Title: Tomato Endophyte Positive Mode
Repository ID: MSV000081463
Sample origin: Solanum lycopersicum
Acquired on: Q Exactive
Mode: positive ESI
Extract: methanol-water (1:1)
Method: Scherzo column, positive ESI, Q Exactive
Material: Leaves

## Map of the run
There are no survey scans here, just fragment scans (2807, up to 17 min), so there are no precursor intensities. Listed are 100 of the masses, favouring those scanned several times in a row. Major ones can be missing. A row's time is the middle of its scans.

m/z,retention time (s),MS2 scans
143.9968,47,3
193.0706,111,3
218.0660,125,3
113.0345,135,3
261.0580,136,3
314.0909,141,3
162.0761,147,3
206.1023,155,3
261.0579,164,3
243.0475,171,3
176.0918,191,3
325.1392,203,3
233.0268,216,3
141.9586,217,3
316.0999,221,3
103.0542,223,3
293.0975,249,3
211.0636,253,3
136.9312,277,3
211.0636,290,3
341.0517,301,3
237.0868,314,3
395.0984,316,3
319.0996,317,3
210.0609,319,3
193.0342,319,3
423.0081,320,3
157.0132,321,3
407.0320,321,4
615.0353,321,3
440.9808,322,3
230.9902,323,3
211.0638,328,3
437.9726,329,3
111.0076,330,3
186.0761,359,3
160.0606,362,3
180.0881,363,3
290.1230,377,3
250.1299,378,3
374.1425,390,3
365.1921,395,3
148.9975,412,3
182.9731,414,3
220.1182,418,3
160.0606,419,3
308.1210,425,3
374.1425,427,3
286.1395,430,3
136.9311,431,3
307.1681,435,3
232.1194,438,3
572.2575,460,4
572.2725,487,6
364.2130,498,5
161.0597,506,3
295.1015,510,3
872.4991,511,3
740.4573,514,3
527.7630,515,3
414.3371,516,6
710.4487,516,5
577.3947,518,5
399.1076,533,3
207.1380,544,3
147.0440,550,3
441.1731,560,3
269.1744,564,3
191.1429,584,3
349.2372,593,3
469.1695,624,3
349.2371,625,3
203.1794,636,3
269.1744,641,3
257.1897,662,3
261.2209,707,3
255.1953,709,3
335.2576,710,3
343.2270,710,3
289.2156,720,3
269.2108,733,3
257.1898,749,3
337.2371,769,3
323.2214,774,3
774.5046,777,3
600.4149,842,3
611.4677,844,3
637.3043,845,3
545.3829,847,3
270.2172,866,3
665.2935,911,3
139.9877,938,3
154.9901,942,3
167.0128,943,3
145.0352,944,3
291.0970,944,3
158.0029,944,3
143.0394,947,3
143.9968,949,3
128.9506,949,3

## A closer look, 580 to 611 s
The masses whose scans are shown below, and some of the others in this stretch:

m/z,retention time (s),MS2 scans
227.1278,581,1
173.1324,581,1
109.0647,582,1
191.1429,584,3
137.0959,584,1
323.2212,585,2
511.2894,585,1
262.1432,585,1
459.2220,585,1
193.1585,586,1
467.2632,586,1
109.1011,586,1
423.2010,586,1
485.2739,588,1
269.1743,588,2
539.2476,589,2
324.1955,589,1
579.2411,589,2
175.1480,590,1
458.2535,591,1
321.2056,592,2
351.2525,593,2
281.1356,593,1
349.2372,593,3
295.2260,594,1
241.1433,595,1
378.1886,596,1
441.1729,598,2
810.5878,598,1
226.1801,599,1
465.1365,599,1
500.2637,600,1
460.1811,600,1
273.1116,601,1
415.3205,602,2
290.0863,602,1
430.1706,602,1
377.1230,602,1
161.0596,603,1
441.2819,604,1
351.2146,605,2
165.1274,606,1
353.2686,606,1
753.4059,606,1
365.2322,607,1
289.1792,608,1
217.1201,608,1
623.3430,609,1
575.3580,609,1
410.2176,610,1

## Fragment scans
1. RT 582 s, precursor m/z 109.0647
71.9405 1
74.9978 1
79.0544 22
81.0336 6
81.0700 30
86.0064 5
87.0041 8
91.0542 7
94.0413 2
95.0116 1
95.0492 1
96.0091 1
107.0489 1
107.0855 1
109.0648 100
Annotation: The ion is C7H9O+. Estimated probability 1.00.
Peak formulas, by exact mass: 109.0648 precursor; 91.0542 C7H7+ (H2O lost); 81.0700 C6H9+ (CO lost); 81.0336 C5H5O+ (C2H4 lost); 79.0544 C6H7+ (CH2O lost)

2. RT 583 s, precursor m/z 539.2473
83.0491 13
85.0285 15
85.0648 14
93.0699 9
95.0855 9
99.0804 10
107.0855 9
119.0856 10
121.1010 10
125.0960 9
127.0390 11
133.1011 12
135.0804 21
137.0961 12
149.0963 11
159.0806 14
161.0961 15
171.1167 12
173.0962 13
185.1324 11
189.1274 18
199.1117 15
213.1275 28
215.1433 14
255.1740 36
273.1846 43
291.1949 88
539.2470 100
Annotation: The ion is C27H39O11+. Estimated probability 0.97.
Peak formulas, by exact mass: 539.2470 precursor; 291.1949 C18H27O3+; 273.1846 C18H25O2+; 255.1740 C18H23O+; 215.1433 C15H19O+; 213.1275 C15H17O+; 199.1117 C14H15O+; 189.1274 C13H17O+; 185.1324 C14H17+; 173.0962 C12H13O+; 171.1167 C13H15+; 161.0961 C11H13O+; 159.0806 C11H11O+; 149.0963 C10H13O+; 137.0961 C9H13O+; 135.0804 C9H11O+; 133.1011 C10H13+; 127.0390 C6H7O3+; 125.0960 C8H13O+; 121.1010 C9H13+; 119.0856 C9H11+; 107.0855 C8H11+; 99.0804 C6H11O+; 95.0855 C7H11+; 93.0699 C7H9+; 85.0648 C5H9O+; 85.0285 C4H5O2+; 83.0491 C5H7O+

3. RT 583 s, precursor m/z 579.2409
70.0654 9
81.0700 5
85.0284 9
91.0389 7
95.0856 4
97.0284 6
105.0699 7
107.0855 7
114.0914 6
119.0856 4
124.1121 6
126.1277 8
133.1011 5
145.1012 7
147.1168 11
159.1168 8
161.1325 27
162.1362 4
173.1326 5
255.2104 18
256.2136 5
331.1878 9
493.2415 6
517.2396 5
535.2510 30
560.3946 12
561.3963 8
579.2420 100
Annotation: Precursor loses CO2 to 535.2510, C3H2O3 to 493.2415. By mass alone: 173.1326 C13H17+, 161.1325 C12H17+, 159.1168 C12H15+, 147.1168 C11H15+, 145.1012 C11H13+, 133.1011 C10H13+, 126.1277 C8H16N+, 124.1121 C8H14N+, 119.0856 C9H11+, 114.0914 C6H12NO+, 107.0855 C8H11+, 105.0699 C8H9+, 97.0284 C5H5O2+, 95.0856 C7H11+, 91.0389 C3H7O3+, 85.0284 C4H5O2+, 81.0700 C6H9+, 70.0654 C4H8N+. Often a marker: 70.0654 (proline immonium); isomers are possible.

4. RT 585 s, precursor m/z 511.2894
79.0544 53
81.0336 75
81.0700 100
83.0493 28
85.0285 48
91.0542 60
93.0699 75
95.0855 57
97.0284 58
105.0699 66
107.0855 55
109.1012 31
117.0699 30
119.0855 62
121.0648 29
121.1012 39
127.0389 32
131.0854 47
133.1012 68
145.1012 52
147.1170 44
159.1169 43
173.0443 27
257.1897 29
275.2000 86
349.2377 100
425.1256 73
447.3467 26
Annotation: The ion is C27H43O9+. Estimated probability 0.93.
Peak formulas, by exact mass: 349.2377 C21H33O4+ (C6H10O5 lost); 275.2000 C18H27O2+; 257.1897 C18H25O+; 173.0443 C7H9O5+; 159.1169 C12H15+; 147.1170 C11H15+; 145.1012 C11H13+; 133.1012 C10H13+; 131.0854 C10H11+; 127.0389 C6H7O3+; 121.1012 C9H13+; 121.0648 C8H9O+; 119.0855 C9H11+; 117.0699 C9H9+; 109.1012 C8H13+; 107.0855 C8H11+; 105.0699 C8H9+; 97.0284 C5H5O2+; 95.0855 C7H11+; 93.0699 C7H9+; 91.0542 C7H7+; 85.0285 C4H5O2+; 83.0493 C5H7O+; 81.0700 C6H9+; 81.0336 C5H5O+; 79.0544 C6H7+

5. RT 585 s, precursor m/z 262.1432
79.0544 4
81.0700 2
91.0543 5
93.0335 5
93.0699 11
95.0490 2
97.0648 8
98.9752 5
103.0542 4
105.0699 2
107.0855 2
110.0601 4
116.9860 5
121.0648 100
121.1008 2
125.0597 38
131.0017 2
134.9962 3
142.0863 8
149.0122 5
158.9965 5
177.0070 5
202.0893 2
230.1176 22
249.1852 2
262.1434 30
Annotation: Ion C15H20NO3+, likely [M+H]+ of C15H19NO3; structure open. Estimated probability 0.86. Class: Phenols.
Peak formulas, by exact mass: 262.1434 precursor; 230.1176 C14H16NO2+ (CH4O lost); 142.0863 C7H12NO2+ (C8H8O lost); 125.0597 C7H9O2+ (C8H11NO lost); 121.0648 C8H9O+ (C7H11NO2 lost); 103.0542 C8H7+ (C7H13NO3 lost); 97.0648 C6H9O+ (C9H11NO2 lost); 93.0699 C7H9+ (C8H11NO3 lost); 93.0335 C6H5O+ (C9H15NO2 lost); 91.0543 C7H7+ (C8H13NO3 lost)

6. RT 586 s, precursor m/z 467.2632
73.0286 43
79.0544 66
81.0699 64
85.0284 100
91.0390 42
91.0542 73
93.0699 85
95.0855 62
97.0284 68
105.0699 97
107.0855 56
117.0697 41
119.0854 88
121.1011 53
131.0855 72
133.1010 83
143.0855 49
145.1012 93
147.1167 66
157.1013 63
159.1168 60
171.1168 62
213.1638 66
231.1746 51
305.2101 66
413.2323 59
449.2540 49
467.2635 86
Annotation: The ion is C25H39O8+. Estimated probability 0.96.
Peak formulas, by exact mass: 467.2635 precursor; 449.2540 C25H37O7+ (H2O lost); 413.2323 C25H33O5+ (3 H2O lost); 305.2101 C19H29O3+ (C6H10O5 lost); 231.1746 C16H23O+; 213.1638 C16H21+; 171.1168 C13H15+; 159.1168 C12H15+; 157.1013 C12H13+; 147.1167 C11H15+; 145.1012 C11H13+; 143.0855 C11H11+; 133.1010 C10H13+; 131.0855 C10H11+; 121.1011 C9H13+; 119.0854 C9H11+; 117.0697 C9H9+; 107.0855 C8H11+; 105.0699 C8H9+; 97.0284 C5H5O2+; 95.0855 C7H11+; 93.0699 C7H9+; 91.0542 C7H7+; 91.0390 C3H7O3+; 85.0284 C4H5O2+; 81.0699 C6H9+; 79.0544 C6H7+; 73.0286 C3H5O2+

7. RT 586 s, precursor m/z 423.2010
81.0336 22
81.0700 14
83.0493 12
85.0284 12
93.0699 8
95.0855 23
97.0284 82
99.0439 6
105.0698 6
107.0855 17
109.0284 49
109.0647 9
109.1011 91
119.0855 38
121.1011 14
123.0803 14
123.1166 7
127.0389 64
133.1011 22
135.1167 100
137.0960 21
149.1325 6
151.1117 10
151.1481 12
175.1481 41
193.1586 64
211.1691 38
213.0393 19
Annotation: The ion is C22H31O8+. Estimated probability 0.99.
Peak formulas, by exact mass: 213.0393 C9H9O6+; 211.1691 C13H23O2+; 193.1586 C13H21O+; 175.1481 C13H19+; 151.1481 C11H19+; 151.1117 C10H15O+; 149.1325 C11H17+; 137.0960 C9H13O+; 135.1167 C10H15+; 133.1011 C10H13+; 127.0389 C6H7O3+; 123.1166 C9H15+; 123.0803 C8H11O+; 121.1011 C9H13+; 119.0855 C9H11+; 109.1011 C8H13+; 109.0647 C7H9O+; 109.0284 C6H5O2+; 107.0855 C8H11+; 105.0698 C8H9+; 99.0439 C5H7O2+; 97.0284 C5H5O2+; 95.0855 C7H11+; 93.0699 C7H9+; 85.0284 C4H5O2+; 83.0493 C5H7O+; 81.0700 C6H9+; 81.0336 C5H5O+

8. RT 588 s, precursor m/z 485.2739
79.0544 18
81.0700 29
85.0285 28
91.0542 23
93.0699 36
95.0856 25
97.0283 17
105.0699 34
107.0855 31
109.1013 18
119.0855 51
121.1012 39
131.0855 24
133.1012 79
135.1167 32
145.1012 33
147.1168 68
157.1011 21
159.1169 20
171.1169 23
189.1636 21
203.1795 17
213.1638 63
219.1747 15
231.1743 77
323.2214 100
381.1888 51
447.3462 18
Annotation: Tentatively the lipid MGMG 16:4 (C25H40O9, [M+H]+). Estimated probability 0.57.
Peak formulas, by exact mass: 323.2214 C19H31O4+ (C6H10O5 lost); 231.1743 C16H23O+; 219.1747 C15H23O+; 213.1638 C16H21+; 203.1795 C15H23+; 189.1636 C14H21+; 171.1169 C13H15+; 159.1169 C12H15+; 157.1011 C12H13+; 147.1168 C11H15+; 145.1012 C11H13+; 135.1167 C10H15+; 133.1012 C10H13+; 131.0855 C10H11+; 121.1012 C9H13+; 119.0855 C9H11+; 109.1013 C8H13+; 107.0855 C8H11+; 105.0699 C8H9+; 97.0283 C5H5O2+; 95.0856 C7H11+; 93.0699 C7H9+; 91.0542 C7H7+; 85.0285 C4H5O2+; 81.0700 C6H9+; 79.0544 C6H7+

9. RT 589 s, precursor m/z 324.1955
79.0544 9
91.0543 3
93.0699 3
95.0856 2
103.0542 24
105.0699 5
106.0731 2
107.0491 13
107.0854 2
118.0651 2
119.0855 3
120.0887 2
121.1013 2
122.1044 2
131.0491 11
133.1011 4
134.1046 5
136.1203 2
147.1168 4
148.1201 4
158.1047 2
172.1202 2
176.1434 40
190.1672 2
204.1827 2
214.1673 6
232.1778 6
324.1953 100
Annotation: The ion is C21H26NO2+. Estimated probability 0.99.
Peak formulas, by exact mass: 324.1953 precursor; 176.1434 C12H18N+ (C9H8O2 lost); 147.1168 C11H15+ (C10H11NO2 lost); 133.1011 C10H13+ (C11H13NO2 lost); 131.0491 C9H7O+ (C12H19NO lost); 121.1013 C9H13+; 119.0855 C9H11+; 118.0651 C8H8N+; 107.0854 C8H11+; 107.0491 C7H7O+; 105.0699 C8H9+; 103.0542 C8H7+; 95.0856 C7H11+; 93.0699 C7H9+; 91.0543 C7H7+; 79.0544 C6H7+

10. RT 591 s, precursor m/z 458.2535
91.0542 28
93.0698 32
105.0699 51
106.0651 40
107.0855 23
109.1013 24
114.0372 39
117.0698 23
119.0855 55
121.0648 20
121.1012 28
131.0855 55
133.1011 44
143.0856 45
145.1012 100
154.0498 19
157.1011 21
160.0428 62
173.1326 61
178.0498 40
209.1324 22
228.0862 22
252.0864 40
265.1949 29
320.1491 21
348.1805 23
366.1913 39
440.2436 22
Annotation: The ion is C26H36NO6+. Estimated probability 0.99.
Peak formulas, by exact mass: 440.2436 C26H34NO5+ (H2O lost); 366.1913 C19H28NO6+ (C7H8 lost); 348.1805 C19H26NO5+ (C7H10O lost); 320.1491 C17H22NO5+ (C9H14O lost); 265.1949 C20H25+ (C6H11NO6 lost); 252.0864 C12H14NO5+; 228.0862 C10H14NO5+; 209.1324 C16H17+; 178.0498 C9H8NO3+; 173.1326 C13H17+; 157.1011 C12H13+; 154.0498 C7H8NO3+; 145.1012 C11H13+; 143.0856 C11H11+; 133.1011 C10H13+; 131.0855 C10H11+; 121.1012 C9H13+; 121.0648 C8H9O+; 119.0855 C9H11+; 117.0698 C9H9+; 109.1013 C8H13+; 107.0855 C8H11+; 106.0651 C7H8N+; 105.0699 C8H9+; 93.0698 C7H9+; 91.0542 C7H7+

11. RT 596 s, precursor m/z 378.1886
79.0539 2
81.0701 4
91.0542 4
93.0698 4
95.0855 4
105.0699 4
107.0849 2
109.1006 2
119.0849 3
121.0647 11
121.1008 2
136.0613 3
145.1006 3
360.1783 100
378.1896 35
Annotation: Precursor loses H2O to 360.1783. By mass alone: 121.0647 C8H9O+.

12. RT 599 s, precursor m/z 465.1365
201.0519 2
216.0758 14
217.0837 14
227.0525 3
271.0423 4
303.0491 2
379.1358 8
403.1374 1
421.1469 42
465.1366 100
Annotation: Ion C20H26NaO11+, likely [M+Na]+ of C20H26O11; structure open. Estimated probability 0.97.
Chance of each structure for C20H26O11 [M+Na]+: CC=Cc1cc(OC)c(OC2OC(COC(=O)CC(=O)O)C(O)C(O)C2O)c(OC)c1 (in silico) (0.18); something else (0.82)
Peak formulas, by exact mass: 465.1366 precursor; 421.1469 C19H26NaO9+ (CO2 lost); 379.1358 C17H24NaO8+ (C3H2O3 lost); 271.0423 C9H12NaO8+ (C11H14O3 lost); 227.0525 C8H12NaO6+; 217.0837 C11H14NaO3+; 216.0758 C11H13NaO3+•; 201.0519 C10H10NaO3+

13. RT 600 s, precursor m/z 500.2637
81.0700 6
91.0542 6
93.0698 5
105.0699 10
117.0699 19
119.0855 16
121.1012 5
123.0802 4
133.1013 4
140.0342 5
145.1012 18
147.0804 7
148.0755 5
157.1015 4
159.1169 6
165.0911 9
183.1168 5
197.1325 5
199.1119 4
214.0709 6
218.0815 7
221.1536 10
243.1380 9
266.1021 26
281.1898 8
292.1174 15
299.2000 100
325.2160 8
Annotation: The ion is C28H38NO7+. Estimated probability 0.94.
Peak formulas, by exact mass: 325.2160 C22H29O2+ (C6H9NO5 lost); 299.2000 C20H27O2+; 292.1174 C15H18NO5+; 281.1898 C20H25O+; 266.1021 C13H16NO5+; 243.1380 C16H19O2+; 221.1536 C14H21O2+; 218.0815 C12H12NO3+; 214.0709 C9H12NO5+; 199.1119 C14H15O+; 197.1325 C15H17+; 183.1168 C14H15+; 165.0911 C10H13O2+; 159.1169 C12H15+; 157.1015 C12H13+; 148.0755 C9H10NO+; 147.0804 C10H11O+; 145.1012 C11H13+; 140.0342 C6H6NO3+; 133.1013 C10H13+; 123.0802 C8H11O+; 121.1012 C9H13+; 119.0855 C9H11+; 117.0699 C9H9+; 105.0699 C8H9+; 93.0698 C7H9+; 91.0542 C7H7+; 81.0700 C6H9+

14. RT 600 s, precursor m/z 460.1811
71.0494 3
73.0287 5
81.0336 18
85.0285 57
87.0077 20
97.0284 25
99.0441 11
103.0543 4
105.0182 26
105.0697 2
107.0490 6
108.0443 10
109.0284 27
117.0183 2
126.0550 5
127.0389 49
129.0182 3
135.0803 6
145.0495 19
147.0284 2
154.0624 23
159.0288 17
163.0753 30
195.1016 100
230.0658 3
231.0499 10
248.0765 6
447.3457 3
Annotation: Elutes with scan 12, and the two masses fit one molecule, C20H26O11, as [M+Na]+ there and [M+NH4]+ here. So this ion is probably C20H30NO11+.
Chance of each structure for C20H26O11 [M+NH4]+: C=CCc1cc(OC)c(OC2OC(COC(=O)CC(=O)O)C(O)C(O)C2O)c(OC)c1 (in silico) (0.11); something else (0.89)
Peak formulas, by exact mass: 248.0765 C9H14NO7+; 231.0499 C9H11O7+; 195.1016 C11H15O3+; 163.0753 C10H11O2+; 159.0288 C6H7O5+; 154.0624 C8H10O3+•; 145.0495 C6H9O4+; 135.0803 C9H11O+; 127.0389 C6H7O3+; 109.0284 C6H5O2+; 107.0490 C7H7O+; 105.0182 C3H5O4+; 99.0441 C5H7O2+; 97.0284 C5H5O2+; 87.0077 C3H3O3+; 85.0285 C4H5O2+; 81.0336 C5H5O+; 73.0287 C3H5O2+

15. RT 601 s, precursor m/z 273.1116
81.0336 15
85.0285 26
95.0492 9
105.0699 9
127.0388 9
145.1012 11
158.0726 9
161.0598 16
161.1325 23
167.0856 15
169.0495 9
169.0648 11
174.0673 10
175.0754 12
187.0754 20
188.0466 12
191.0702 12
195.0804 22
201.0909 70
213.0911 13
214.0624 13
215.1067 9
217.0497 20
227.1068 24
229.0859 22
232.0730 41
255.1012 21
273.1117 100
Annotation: The ion is C16H17O4+. Estimated probability 0.96.
Peak formulas, by exact mass: 273.1117 precursor; 255.1012 C16H15O3+ (H2O lost); 232.0730 C13H12O4+•; 229.0859 C14H13O3+ (C2H4O lost); 227.1068 C15H15O2+ (CH2O2 lost); 217.0497 C12H9O4+ (C4H8 lost); 215.1067 C14H15O2+ (C2H2O2 lost); 214.0624 C13H10O3+•; 213.0911 C14H13O2+ (C2H4O2 lost); 201.0909 C13H13O2+ (C3H4O2 lost); 195.0804 C14H11O+ (C2H6O3 lost); 191.0702 C11H11O3+ (C5H6O lost); 188.0466 C11H8O3+•; 187.0754 C12H11O2+ (C4H6O2 lost); 175.0754 C11H11O2+ (C5H6O2 lost); 174.0673 C11H10O2+•; 169.0648 C12H9O+ (C4H8O3 lost); 169.0495 C8H9O4+ (C8H8 lost); 167.0856 C13H11+ (C3H6O4 lost); 161.0598 C10H9O2+ (C6H8O2 lost); 158.0726 C11H10O+•; 145.1012 C11H13+ (C5H4O4 lost); 127.0388 C6H7O3+ (C10H10O lost); 105.0699 C8H9+ (C8H8O4 lost); 95.0492 C6H7O+ (C10H10O3 lost); 85.0285 C4H5O2+ (C12H12O2 lost); 81.0336 C5H5O+ (C11H12O3 lost)

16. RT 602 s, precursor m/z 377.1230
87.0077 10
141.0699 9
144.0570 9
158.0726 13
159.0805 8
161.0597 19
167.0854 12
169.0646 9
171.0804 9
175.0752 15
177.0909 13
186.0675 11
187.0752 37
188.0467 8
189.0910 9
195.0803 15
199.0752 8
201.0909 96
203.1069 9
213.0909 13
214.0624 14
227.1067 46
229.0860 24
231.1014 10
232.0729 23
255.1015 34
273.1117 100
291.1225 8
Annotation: Ion C19H21O8+, likely [M+H]+ of C19H20O8; structure open. Estimated probability 0.77.
Peak formulas, by exact mass: 291.1225 C16H19O5+ (C3H2O3 lost); 273.1117 C16H17O4+ (C3H4O4 lost); 255.1015 C16H15O3+ (C3H6O5 lost); 232.0729 C13H12O4+•; 231.1014 C14H15O3+ (C5H6O5 lost); 229.0860 C14H13O3+ (C5H8O5 lost); 227.1067 C15H15O2+ (C4H6O6 lost); 214.0624 C13H10O3+•; 213.0909 C14H13O2+ (C5H8O6 lost); 203.1069 C13H15O2+ (C6H6O6 lost); 201.0909 C13H13O2+ (C6H8O6 lost); 199.0752 C13H11O2+ (C6H10O6 lost); 195.0803 C14H11O+ (C5H10O7 lost); 189.0910 C12H13O2+ (C7H8O6 lost); 187.0752 C12H11O2+ (C7H10O6 lost); 186.0675 C12H10O2+•; 177.0909 C11H13O2+; 175.0752 C11H11O2+; 171.0804 C12H11O+; 169.0646 C12H9O+; 167.0854 C13H11+; 161.0597 C10H9O2+; 159.0805 C11H11O+; 158.0726 C11H10O+•; 141.0699 C11H9+; 87.0077 C3H3O3+

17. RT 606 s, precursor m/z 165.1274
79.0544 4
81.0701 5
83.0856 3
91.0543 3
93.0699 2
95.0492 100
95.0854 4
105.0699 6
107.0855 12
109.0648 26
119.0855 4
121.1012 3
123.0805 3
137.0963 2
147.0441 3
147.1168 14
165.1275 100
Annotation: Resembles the [M+H]+ spectrum of Cashmeran (CC1C(C)(C)C2=C(C(=O)CCC2)C1(C)C, m/z 207.1743); the precursor differs by -C3H6. Formula C11H16O, [M+H]+. The scaffold is a hypothesis.
Peak formulas, by exact mass: 165.1275 precursor; 147.1168 C11H15+ (H2O lost); 137.0963 C9H13O+ (C2H4 lost); 123.0805 C8H11O+ (C3H6 lost); 121.1012 C9H13+ (C2H4O lost); 119.0855 C9H11+ (C2H6O lost); 109.0648 C7H9O+ (C4H8 lost); 107.0855 C8H11+ (C3H6O lost); 105.0699 C8H9+ (C3H8O lost); 95.0854 C7H11+ (C4H6O lost); 95.0492 C6H7O+ (C5H10 lost); 93.0699 C7H9+ (C4H8O lost); 91.0543 C7H7+ (C4H10O lost); 81.0701 C6H9+ (C5H8O lost); 79.0544 C6H7+ (C5H10O lost)

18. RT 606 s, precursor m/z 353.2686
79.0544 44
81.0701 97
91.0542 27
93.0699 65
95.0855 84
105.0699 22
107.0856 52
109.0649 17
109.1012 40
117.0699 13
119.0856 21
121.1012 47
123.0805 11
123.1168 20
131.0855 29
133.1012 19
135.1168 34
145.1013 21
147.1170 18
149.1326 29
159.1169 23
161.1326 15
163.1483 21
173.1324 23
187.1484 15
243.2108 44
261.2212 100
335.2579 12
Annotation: Tentatively the lipid MG 18:3 (C21H36O4, [M+H]+). Estimated probability 0.57.
Peak formulas, by exact mass: 335.2579 C21H35O3+ (H2O lost); 261.2212 C18H29O+ (C3H8O3 lost); 243.2108 C18H27+; 187.1484 C14H19+; 173.1324 C13H17+; 163.1483 C12H19+ (C9H18O4 lost); 161.1326 C12H17+ (C9H20O4 lost); 159.1169 C12H15+; 149.1326 C11H17+; 147.1170 C11H15+; 145.1013 C11H13+; 135.1168 C10H15+; 133.1012 C10H13+; 131.0855 C10H11+; 123.1168 C9H15+; 123.0805 C8H11O+; 121.1012 C9H13+; 119.0856 C9H11+; 117.0699 C9H9+; 109.1012 C8H13+; 109.0649 C7H9O+; 107.0856 C8H11+; 105.0699 C8H9+; 95.0855 C7H11+; 93.0699 C7H9+; 91.0542 C7H7+; 81.0701 C6H9+; 79.0544 C6H7+

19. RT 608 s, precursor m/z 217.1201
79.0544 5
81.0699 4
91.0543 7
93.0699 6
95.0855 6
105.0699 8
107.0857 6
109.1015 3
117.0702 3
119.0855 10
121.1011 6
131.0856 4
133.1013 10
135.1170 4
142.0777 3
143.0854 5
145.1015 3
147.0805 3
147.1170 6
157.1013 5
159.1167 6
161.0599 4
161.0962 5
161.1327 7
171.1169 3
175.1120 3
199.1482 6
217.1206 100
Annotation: Ion formula probably C12H18NaO2+. This ion alone may not settle the call. Estimated probability 0.70.
Peak formulas, by exact mass: 217.1206 precursor; 175.1120 C12H15O+; 161.0962 C11H13O+; 159.1167 C12H15+; 157.1013 C12H13+; 147.1170 C11H15+ (CH3NaO2 lost); 147.0805 C10H11O+; 145.1015 C11H13+; 143.0854 C11H11+; 135.1170 C10H15+ (C2H3NaO2 lost); 133.1013 C10H13+ (C2H5NaO2 lost); 131.0856 C10H11+; 121.1011 C9H13+ (C3H5NaO2 lost); 119.0855 C9H11+ (C3H7NaO2 lost); 117.0702 C9H9+; 109.1015 C8H13+ (C4H5NaO2 lost); 107.0857 C8H11+ (C4H7NaO2 lost); 105.0699 C8H9+ (C4H9NaO2 lost); 95.0855 C7H11+ (C5H7NaO2 lost); 93.0699 C7H9+ (C5H9NaO2 lost); 91.0543 C7H7+ (C5H11NaO2 lost); 81.0699 C6H9+ (C6H9NaO2 lost); 79.0544 C6H7+ (C6H11NaO2 lost)

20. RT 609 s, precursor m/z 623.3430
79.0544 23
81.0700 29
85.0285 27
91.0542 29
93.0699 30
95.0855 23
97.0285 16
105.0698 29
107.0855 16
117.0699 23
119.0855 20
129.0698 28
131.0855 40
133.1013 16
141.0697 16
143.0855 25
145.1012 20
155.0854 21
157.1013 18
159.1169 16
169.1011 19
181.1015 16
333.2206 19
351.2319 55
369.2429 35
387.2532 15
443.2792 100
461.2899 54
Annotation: The ion is C33H51O11+. Estimated probability 0.97.
Peak formulas, by exact mass: 461.2899 C27H41O6+ (C6H10O5 lost); 443.2792 C27H39O5+ (C6H12O6 lost); 387.2532 C24H35O4+; 369.2429 C24H33O3+; 351.2319 C24H31O2+; 333.2206 C24H29O+; 181.1015 C14H13+; 169.1011 C13H13+; 159.1169 C12H15+; 157.1013 C12H13+; 155.0854 C12H11+; 145.1012 C11H13+; 143.0855 C11H11+; 141.0697 C11H9+; 133.1013 C10H13+; 131.0855 C10H11+; 129.0698 C10H9+; 119.0855 C9H11+; 117.0699 C9H9+; 107.0855 C8H11+; 105.0698 C8H9+; 97.0285 C5H5O2+; 95.0855 C7H11+; 93.0699 C7H9+; 91.0542 C7H7+; 85.0285 C4H5O2+; 81.0700 C6H9+; 79.0544 C6H7+

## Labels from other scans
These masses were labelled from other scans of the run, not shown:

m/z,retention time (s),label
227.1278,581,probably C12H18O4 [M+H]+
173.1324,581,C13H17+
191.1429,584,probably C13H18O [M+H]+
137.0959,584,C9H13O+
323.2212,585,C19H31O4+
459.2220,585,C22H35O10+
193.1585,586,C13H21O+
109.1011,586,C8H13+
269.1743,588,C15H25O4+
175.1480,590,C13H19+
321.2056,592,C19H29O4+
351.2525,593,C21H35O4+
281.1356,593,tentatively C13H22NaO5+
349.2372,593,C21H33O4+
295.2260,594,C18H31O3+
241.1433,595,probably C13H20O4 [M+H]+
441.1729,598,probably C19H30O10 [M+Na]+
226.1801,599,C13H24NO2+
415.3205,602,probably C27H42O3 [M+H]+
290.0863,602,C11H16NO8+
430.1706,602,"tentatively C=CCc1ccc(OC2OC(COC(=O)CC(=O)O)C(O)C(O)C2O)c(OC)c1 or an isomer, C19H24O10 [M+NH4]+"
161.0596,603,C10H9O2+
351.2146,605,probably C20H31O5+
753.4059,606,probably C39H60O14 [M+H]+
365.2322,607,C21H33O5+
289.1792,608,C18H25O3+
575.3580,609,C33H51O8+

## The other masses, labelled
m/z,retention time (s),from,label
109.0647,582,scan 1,C7H9O+
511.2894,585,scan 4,C27H43O9+
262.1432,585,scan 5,probably C15H19NO3 [M+H]+
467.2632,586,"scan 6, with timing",probably [M+H-H2O]+ of the molecule that gives 485.2739 (tentatively MGMG 16:4)
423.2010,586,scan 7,C22H31O8+
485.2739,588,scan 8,"tentatively MGMG 16:4, C25H40O9 [M+H]+"
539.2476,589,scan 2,C27H39O11+
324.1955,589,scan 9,C21H26NO2+
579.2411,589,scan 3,not assigned
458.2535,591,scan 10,C26H36NO6+
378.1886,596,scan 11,not assigned
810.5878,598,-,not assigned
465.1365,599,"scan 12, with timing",probably [M+Na]+ of the molecule that gives 460.1811 (C20H26O11)
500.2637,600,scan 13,C28H38NO7+
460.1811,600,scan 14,probably C20H26O11 [M+NH4]+
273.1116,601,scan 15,C16H17O4+
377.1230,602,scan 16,probably C19H20O8 [M+H]+
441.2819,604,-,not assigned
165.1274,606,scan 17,probably C11H16O [M+H]+
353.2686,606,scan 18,"tentatively MG 18:3, C21H36O4 [M+H]+"
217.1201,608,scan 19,tentatively C12H18NaO2+
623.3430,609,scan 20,C33H51O11+
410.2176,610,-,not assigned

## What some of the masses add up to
- At 588 s, 2 masses probably come from one molecule, tentatively MGMG 16:4 (C25H40O9): 485.2739 [M+H]+ and 467.2632 [M+H-H2O]+.
- At 600 s, 2 masses probably come from one molecule, C20H26O11: 460.1811 [M+NH4]+ and 465.1365 [M+Na]+.